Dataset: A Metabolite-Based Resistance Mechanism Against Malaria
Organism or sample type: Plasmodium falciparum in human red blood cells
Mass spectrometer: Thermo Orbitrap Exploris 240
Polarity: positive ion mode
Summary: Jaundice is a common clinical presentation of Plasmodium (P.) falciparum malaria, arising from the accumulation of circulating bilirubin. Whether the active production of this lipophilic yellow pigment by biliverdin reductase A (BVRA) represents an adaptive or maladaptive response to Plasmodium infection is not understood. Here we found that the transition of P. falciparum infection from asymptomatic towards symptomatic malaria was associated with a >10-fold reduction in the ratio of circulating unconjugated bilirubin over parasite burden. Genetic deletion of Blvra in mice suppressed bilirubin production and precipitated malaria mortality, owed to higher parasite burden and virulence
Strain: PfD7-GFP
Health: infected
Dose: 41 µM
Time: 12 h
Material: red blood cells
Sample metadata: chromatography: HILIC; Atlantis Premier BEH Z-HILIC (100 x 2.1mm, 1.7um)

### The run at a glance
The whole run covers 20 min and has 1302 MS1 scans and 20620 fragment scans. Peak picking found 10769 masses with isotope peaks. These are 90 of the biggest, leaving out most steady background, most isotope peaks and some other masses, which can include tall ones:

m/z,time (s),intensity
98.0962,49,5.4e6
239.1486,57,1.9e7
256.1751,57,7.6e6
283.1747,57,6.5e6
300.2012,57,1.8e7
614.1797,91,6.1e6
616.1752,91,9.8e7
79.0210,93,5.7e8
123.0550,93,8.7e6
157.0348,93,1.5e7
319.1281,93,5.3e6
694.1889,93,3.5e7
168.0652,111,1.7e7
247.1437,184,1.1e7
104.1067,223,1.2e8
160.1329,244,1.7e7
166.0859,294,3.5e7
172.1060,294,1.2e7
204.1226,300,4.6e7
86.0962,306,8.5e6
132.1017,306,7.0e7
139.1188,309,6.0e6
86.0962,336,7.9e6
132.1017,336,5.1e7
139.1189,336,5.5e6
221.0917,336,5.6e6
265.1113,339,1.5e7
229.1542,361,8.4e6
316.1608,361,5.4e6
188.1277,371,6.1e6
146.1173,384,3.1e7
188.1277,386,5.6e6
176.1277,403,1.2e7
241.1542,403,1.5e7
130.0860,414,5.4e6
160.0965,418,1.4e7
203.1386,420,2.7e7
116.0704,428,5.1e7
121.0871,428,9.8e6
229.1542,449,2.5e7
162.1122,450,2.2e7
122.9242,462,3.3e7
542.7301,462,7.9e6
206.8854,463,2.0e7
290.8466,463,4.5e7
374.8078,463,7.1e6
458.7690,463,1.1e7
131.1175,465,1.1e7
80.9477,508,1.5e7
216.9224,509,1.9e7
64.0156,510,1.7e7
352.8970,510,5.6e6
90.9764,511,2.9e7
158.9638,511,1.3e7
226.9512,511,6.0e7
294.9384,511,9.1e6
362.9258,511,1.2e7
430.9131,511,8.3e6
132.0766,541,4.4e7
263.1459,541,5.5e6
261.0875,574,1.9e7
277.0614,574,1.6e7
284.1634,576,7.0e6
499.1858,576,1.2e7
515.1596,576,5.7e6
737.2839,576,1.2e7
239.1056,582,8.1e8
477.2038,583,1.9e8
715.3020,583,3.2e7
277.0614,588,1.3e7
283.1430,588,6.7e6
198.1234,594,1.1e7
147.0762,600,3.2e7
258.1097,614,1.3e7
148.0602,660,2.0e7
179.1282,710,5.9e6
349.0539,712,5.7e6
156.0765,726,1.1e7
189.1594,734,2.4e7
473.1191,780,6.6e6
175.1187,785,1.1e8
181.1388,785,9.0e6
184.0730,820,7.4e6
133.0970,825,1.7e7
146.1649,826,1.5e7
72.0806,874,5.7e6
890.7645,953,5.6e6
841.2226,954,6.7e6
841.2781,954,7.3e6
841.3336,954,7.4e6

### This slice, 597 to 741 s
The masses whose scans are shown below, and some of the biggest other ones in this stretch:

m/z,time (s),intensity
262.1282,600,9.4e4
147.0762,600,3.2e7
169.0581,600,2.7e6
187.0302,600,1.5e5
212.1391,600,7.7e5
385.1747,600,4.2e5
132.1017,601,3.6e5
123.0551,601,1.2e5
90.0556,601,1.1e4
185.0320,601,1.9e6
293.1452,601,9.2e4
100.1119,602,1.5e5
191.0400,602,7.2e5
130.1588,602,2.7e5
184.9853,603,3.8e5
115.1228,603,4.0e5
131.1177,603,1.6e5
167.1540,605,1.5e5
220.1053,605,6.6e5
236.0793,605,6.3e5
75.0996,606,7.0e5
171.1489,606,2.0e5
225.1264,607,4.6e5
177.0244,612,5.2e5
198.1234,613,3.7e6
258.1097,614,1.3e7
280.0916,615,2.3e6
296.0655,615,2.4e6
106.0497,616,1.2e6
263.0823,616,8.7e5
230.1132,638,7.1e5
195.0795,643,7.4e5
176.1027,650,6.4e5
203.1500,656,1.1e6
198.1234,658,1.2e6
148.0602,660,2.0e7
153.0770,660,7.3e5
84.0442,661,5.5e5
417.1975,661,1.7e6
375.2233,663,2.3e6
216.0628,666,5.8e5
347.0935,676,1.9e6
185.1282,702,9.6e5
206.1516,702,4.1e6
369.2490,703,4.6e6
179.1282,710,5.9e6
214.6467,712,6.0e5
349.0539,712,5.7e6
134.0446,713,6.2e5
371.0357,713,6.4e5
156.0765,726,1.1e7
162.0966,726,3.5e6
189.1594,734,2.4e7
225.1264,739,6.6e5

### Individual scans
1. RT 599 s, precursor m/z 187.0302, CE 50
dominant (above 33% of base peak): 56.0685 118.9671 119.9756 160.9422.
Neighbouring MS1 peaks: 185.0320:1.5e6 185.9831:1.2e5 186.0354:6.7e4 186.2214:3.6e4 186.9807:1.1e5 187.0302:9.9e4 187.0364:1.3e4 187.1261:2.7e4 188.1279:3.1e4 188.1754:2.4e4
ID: Reads as inorganic or metal-containing ion. The spectrum may be mixed.

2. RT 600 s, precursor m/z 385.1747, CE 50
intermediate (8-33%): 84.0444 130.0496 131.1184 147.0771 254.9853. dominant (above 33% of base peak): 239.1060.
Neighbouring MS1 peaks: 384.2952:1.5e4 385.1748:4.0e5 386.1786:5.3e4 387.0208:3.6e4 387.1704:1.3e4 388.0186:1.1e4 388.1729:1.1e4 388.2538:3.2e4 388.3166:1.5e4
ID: Tentative formulas, best first: C21H25N2O5+ 0.22. By mass alone: 130.0496 C5H8NO3+, 84.0444 C4H6NO+.

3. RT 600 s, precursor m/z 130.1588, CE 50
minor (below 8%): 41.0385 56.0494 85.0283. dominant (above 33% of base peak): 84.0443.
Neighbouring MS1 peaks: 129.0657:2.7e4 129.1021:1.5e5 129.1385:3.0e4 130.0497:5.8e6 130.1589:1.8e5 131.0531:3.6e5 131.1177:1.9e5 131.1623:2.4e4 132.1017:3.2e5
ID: Ion formula probably C8H20N+. Some main peaks are unassigned, so the spectrum may be mixed. The spectrum may be mixed.

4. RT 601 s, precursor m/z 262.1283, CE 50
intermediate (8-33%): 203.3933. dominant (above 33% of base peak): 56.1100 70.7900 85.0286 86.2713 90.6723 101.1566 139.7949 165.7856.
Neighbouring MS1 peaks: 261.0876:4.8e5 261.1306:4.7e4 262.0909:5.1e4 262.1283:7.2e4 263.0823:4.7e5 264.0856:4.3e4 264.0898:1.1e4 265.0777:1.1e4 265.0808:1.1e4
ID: Composition C11H20NO6+; not identified further. This scan alone may not settle the call. Some main peaks are unassigned, so the spectrum may be mixed.

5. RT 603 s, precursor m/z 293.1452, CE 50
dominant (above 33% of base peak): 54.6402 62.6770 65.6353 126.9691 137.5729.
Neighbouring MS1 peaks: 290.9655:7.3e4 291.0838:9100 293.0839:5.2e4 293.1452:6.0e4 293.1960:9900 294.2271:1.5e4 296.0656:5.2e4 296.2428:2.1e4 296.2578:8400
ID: Ion formula probably C10H21N4O6+. This ion alone may not settle the call. Some main peaks are unassigned, so the spectrum may be mixed. The spectrum may be mixed.

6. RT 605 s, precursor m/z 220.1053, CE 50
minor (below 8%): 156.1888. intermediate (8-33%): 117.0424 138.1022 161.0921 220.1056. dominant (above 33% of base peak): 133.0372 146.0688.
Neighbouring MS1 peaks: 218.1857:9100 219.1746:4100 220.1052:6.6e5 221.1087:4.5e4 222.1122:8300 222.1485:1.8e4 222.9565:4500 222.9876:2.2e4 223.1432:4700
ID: [M+Na]+ of C9H15N3O2; best candidate, uncertain: Hercynine, C[N+](C)(C)C(Cc1cnc[nH]1)C(=O)[O-].
Chance of each structure for C9H15N3O2 [M+Na]+:
- Hercynine, C[N+](C)(C)C(Cc1cnc[nH]1)C(=O)[O-]: 0.58
- not listed: 0.42
Peak formulas, by exact mass:
- 220.1056: C9H15N3NaO2+ (precursor)
- 146.0688: C6H9N3Na+ (C3H6O2 lost)
- 138.1022: C7H12N3+ (C2H3NaO2 lost)
- 133.0372: C5H6N2NaO+ (C4H9NO lost)
- 117.0424: C5H6N2Na+

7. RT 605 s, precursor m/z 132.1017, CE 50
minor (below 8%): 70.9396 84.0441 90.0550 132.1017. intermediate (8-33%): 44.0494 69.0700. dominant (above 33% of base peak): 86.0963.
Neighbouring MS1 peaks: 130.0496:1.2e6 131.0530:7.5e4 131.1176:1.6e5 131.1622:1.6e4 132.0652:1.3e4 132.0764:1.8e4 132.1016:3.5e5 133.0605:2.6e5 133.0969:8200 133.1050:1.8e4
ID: [M+H]+ of C6H13NO2; probably Leucine, CC(C)CC(N)C(=O)O or a near isomer. Likely class: Carboxylic acids and derivatives.
Peak formulas, by exact mass:
- 132.1017: C6H14NO2+ (precursor)
- 86.0963: C5H12N+ (CH2O2 lost)
- 69.0700: C5H9+ (CH5NO2 lost)
- 44.0494: C2H6N+ (C4H8O2 lost)

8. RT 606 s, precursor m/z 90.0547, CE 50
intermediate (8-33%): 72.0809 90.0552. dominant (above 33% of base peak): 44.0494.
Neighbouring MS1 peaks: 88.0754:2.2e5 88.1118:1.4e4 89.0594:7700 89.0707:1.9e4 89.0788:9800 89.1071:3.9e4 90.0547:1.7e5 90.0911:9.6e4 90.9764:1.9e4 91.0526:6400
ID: [M+H]+ of C3H7NO2; best candidate, uncertain: Alanine, CC(N)C(=O)O.
Chance of each structure for C3H7NO2 [M+H]+:
- Alanine, CC(N)C(=O)O: 0.51
- Sarcosine, CNCC(=O)O: 0.13
- not listed: 0.36
Peak formulas, by exact mass:
- 90.0552: C3H8NO2+ (precursor)
- 44.0494: C2H6N+ (CH2O2 lost)

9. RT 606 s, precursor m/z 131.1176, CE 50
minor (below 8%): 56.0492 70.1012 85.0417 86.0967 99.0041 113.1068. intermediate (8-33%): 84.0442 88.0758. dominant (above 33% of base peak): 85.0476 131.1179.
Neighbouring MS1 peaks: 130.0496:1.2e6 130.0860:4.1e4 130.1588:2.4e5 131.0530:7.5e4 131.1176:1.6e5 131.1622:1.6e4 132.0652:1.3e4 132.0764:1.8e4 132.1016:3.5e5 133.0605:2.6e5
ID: Ion formula probably C6H15N2O+. May be an in-source fragment.

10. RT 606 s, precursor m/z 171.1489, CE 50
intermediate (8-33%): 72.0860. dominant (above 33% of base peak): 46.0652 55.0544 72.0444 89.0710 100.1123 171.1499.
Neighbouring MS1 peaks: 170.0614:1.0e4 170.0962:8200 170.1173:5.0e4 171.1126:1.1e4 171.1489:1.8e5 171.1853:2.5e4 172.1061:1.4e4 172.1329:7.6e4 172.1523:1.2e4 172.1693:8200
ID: Likely 3-Cyclohexyl-1,1-dimethylurea, CN(C)C(=O)NC1CCCCC1 (C9H18N2O, [M+H]+).
Chance of each structure for C9H18N2O [M+H]+:
- 3-Cyclohexyl-1,1-dimethylurea, CN(C)C(=O)NC1CCCCC1: 0.90
- not listed: 0.10
Peak formulas, by exact mass:
- 171.1499: C9H19N2O+ (precursor)
- 100.1123: C6H14N+ (piece *NC1CCCCC1)
- 89.0710: C3H9N2O+ (C6H10 lost)
- 72.0444: C3H6NO+ (C6H13N lost)
- 55.0544: C4H7+
- 46.0652: C2H8N+

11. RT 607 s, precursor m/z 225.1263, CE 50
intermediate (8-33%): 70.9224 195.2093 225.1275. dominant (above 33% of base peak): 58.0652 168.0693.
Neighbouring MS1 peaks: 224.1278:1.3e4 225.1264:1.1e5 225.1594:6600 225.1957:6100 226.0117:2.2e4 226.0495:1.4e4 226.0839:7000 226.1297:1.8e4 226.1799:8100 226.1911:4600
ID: Likely formula C8H20N2O3S ([M+H]+, ion C8H21N2O3S+).
Peak formulas, by exact mass:
- 225.1275: C8H21N2O3S+ (precursor)
- 168.0693: C5H14NO3S+ (C3H7N lost)
- 58.0652: C3H8N+

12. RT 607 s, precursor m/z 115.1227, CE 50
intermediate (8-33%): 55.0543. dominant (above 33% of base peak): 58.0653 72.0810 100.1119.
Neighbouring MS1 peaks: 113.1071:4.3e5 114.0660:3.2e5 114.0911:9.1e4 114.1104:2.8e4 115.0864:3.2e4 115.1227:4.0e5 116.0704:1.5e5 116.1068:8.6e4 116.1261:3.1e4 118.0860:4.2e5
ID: Composition C6H15N2+; not identified further.
Peak formulas, by exact mass:
- 72.0810: C4H10N+ (C2H5N lost)
- 58.0653: C3H8N+ (C3H7N lost)
- 55.0543: C4H7+ (C2H8N2 lost)

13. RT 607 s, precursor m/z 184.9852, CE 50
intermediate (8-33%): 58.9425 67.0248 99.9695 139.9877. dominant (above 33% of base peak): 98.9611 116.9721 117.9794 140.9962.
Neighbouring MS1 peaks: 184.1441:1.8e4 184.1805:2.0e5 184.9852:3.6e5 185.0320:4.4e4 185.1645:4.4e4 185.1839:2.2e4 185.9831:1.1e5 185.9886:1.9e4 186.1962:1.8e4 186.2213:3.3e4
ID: Reads as inorganic or metal-containing ion.

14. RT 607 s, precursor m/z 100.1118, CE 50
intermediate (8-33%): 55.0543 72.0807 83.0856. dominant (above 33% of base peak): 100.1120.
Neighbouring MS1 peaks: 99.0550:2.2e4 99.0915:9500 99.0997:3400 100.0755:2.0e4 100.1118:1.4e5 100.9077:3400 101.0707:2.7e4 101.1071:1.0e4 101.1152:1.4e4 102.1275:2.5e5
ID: Likely formula C6H13N ([M+H]+, ion C6H14N+).
Chance of each structure for C6H13N [M+H]+:
- Cyclohexylamine, NC1CCCCC1: 0.12
- 2,2,3,3-tetramethylaziridine, CC1(C)NC1(C)C: 0.04
- not listed: 0.84
Peak formulas, by exact mass:
- 100.1120: C6H14N+ (precursor)
- 83.0856: C6H11+ (NH3 lost)
- 72.0807: C4H10N+ (C2H4 lost)
- 55.0543: C4H7+ (C2H7N lost)

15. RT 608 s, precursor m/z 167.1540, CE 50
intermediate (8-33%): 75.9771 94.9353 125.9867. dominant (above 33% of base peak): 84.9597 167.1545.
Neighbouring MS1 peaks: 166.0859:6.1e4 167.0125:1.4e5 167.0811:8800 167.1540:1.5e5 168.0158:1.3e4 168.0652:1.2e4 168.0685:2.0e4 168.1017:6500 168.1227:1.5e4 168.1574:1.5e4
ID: Ion formula probably C10H19N2+. The spectrum may be mixed.

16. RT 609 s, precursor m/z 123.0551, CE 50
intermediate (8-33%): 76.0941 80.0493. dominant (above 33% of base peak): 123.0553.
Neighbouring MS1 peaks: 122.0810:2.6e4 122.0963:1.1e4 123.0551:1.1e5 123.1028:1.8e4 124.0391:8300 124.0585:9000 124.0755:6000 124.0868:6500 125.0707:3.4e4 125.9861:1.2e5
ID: Likely formula C6H6N2O ([M+H]+, ion C6H7N2O+). This scan alone may not settle the call.
Chance of each structure for C6H6N2O [M+H]+:
- Nicotinamide, NC(=O)c1cccnc1: 0.39
- Isonicotinamide, NC(=O)c1ccncc1: 0.09
- 4H-pyrrolo[1,2-e][1,2,5]oxadiazine, C1=NOc2cccn2C1: 0.05
- not listed: 0.47
Peak formulas, by exact mass:
- 123.0553: C6H7N2O+ (precursor)
- 80.0493: C5H6N+ (HNCO lost)

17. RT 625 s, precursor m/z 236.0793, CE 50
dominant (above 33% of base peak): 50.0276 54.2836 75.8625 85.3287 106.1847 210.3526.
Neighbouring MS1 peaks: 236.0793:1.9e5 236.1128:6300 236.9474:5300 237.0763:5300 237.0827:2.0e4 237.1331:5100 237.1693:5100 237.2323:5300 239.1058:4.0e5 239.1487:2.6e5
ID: This mass peaks at the same time as that of scan 6, and the two masses fit one molecule, C9H15N3O2, as [M+Na]+ there and [M+K]+ here. The ion is then C9H15KN3O2+.

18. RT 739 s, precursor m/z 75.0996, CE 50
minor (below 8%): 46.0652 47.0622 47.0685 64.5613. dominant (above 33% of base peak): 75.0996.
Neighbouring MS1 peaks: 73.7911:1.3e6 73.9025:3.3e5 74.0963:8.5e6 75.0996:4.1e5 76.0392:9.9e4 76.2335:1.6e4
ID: Composition C4H12N+; not identified further. What was isolated is the M+1 isotope of that ion.

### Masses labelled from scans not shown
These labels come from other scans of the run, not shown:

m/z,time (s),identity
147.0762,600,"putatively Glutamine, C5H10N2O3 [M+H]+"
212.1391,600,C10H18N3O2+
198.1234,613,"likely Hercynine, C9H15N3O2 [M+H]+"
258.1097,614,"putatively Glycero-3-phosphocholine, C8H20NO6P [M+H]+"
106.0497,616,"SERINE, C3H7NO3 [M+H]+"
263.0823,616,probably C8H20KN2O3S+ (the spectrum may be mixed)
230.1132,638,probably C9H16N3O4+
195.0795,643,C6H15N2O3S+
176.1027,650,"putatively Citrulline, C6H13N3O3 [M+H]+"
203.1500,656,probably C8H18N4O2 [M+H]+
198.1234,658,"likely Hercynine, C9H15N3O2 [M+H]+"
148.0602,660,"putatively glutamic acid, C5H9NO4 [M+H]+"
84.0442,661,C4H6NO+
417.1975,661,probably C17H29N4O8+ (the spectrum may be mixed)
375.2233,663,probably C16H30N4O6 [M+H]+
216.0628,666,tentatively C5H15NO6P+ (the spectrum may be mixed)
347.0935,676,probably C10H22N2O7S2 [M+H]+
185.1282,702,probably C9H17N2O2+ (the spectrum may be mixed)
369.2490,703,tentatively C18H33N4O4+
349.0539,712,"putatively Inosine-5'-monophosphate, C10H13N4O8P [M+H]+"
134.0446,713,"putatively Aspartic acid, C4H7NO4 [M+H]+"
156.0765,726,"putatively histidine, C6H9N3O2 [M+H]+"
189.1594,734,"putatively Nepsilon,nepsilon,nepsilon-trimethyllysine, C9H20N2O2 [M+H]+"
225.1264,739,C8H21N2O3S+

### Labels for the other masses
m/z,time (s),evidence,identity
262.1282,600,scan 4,probably C11H20NO6+ (the spectrum may be mixed)
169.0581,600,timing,probably [M+Na]+ of the molecule that gives 147.0762 (putatively Glutamine)
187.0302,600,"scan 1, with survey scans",probably an isotope peak of 185.0320
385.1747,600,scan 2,unknown
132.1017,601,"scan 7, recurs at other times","likely Leucine or an isomer, C6H13NO2 [M+H]+ (perhaps background, or a peak's tail)"
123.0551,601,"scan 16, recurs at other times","probably C6H6N2O [M+H]+ (perhaps background, or a peak's tail)"
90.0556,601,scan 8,"tentatively Alanine, C3H7NO2 [M+H]+"
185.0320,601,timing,probably [M+K]+ of the molecule that gives 147.0762 (putatively Glutamine)
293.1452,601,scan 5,tentatively C10H21N4O6+ (the spectrum may be mixed)
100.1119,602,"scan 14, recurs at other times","probably C6H13N [M+H]+ (perhaps background, or a peak's tail)"
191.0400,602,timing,probably [M+2Na-H]+ of the molecule that gives 147.0762 (putatively Glutamine)
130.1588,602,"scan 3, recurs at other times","tentatively C8H20N+ (the spectrum may be mixed) (perhaps background, or a peak's tail)"
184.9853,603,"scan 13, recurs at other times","probably an inorganic or metal-containing ion (perhaps background, or a peak's tail)"
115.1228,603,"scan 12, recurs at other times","C6H15N2+ (perhaps background, or a peak's tail)"
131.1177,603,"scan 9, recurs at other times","tentatively C6H15N2O+ (perhaps background, or a peak's tail)"
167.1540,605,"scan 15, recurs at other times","tentatively C10H19N2+ (the spectrum may be mixed) (perhaps background, or a peak's tail)"
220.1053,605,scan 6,"tentatively Hercynine, C9H15N3O2 [M+Na]+"
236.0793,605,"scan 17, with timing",probably [M+K]+ of the molecule that gives 220.1053 (tentatively Hercynine)
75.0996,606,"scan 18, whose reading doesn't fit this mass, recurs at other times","unknown (perhaps background, or a peak's tail)"
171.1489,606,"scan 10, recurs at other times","likely 3-Cyclohexyl-1,1-dimethylurea, C9H18N2O [M+H]+ (perhaps background, or a peak's tail)"
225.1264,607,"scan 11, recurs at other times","probably C8H20N2O3S [M+H]+ (perhaps background, or a peak's tail)"
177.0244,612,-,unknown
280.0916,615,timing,probably [M+Na]+ of the molecule that gives 258.1097 (putatively Glycero-3-phosphocholine)
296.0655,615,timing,probably [M+K]+ of the molecule that gives 258.1097 (putatively Glycero-3-phosphocholine)
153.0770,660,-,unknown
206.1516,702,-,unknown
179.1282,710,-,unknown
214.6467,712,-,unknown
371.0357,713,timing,probably [M+Na]+ of the molecule that gives 349.0539 (putatively Inosine-5'-monophosphate)
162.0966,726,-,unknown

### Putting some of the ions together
- At 600 s, 4 masses probably come from one molecule, putatively Glutamine (C5H10N2O3): 147.0762 [M+H]+, 169.0581 [M+Na]+, 185.0320 [M+K]+ and 191.0400 [M+2Na-H]+.
- At 605 s, 2 masses probably come from one molecule, tentatively Hercynine (C9H15N3O2): 220.1053 [M+Na]+ and 236.0793 [M+K]+.
- At 614 s, 3 masses probably come from one molecule, putatively Glycero-3-phosphocholine (C8H20NO6P): 258.1097 [M+H]+, 280.0916 [M+Na]+ and 296.0655 [M+K]+.
- At 712 s, 2 masses probably come from one molecule, putatively Inosine-5'-monophosphate (C10H13N4O8P): 349.0539 [M+H]+ and 371.0357 [M+Na]+.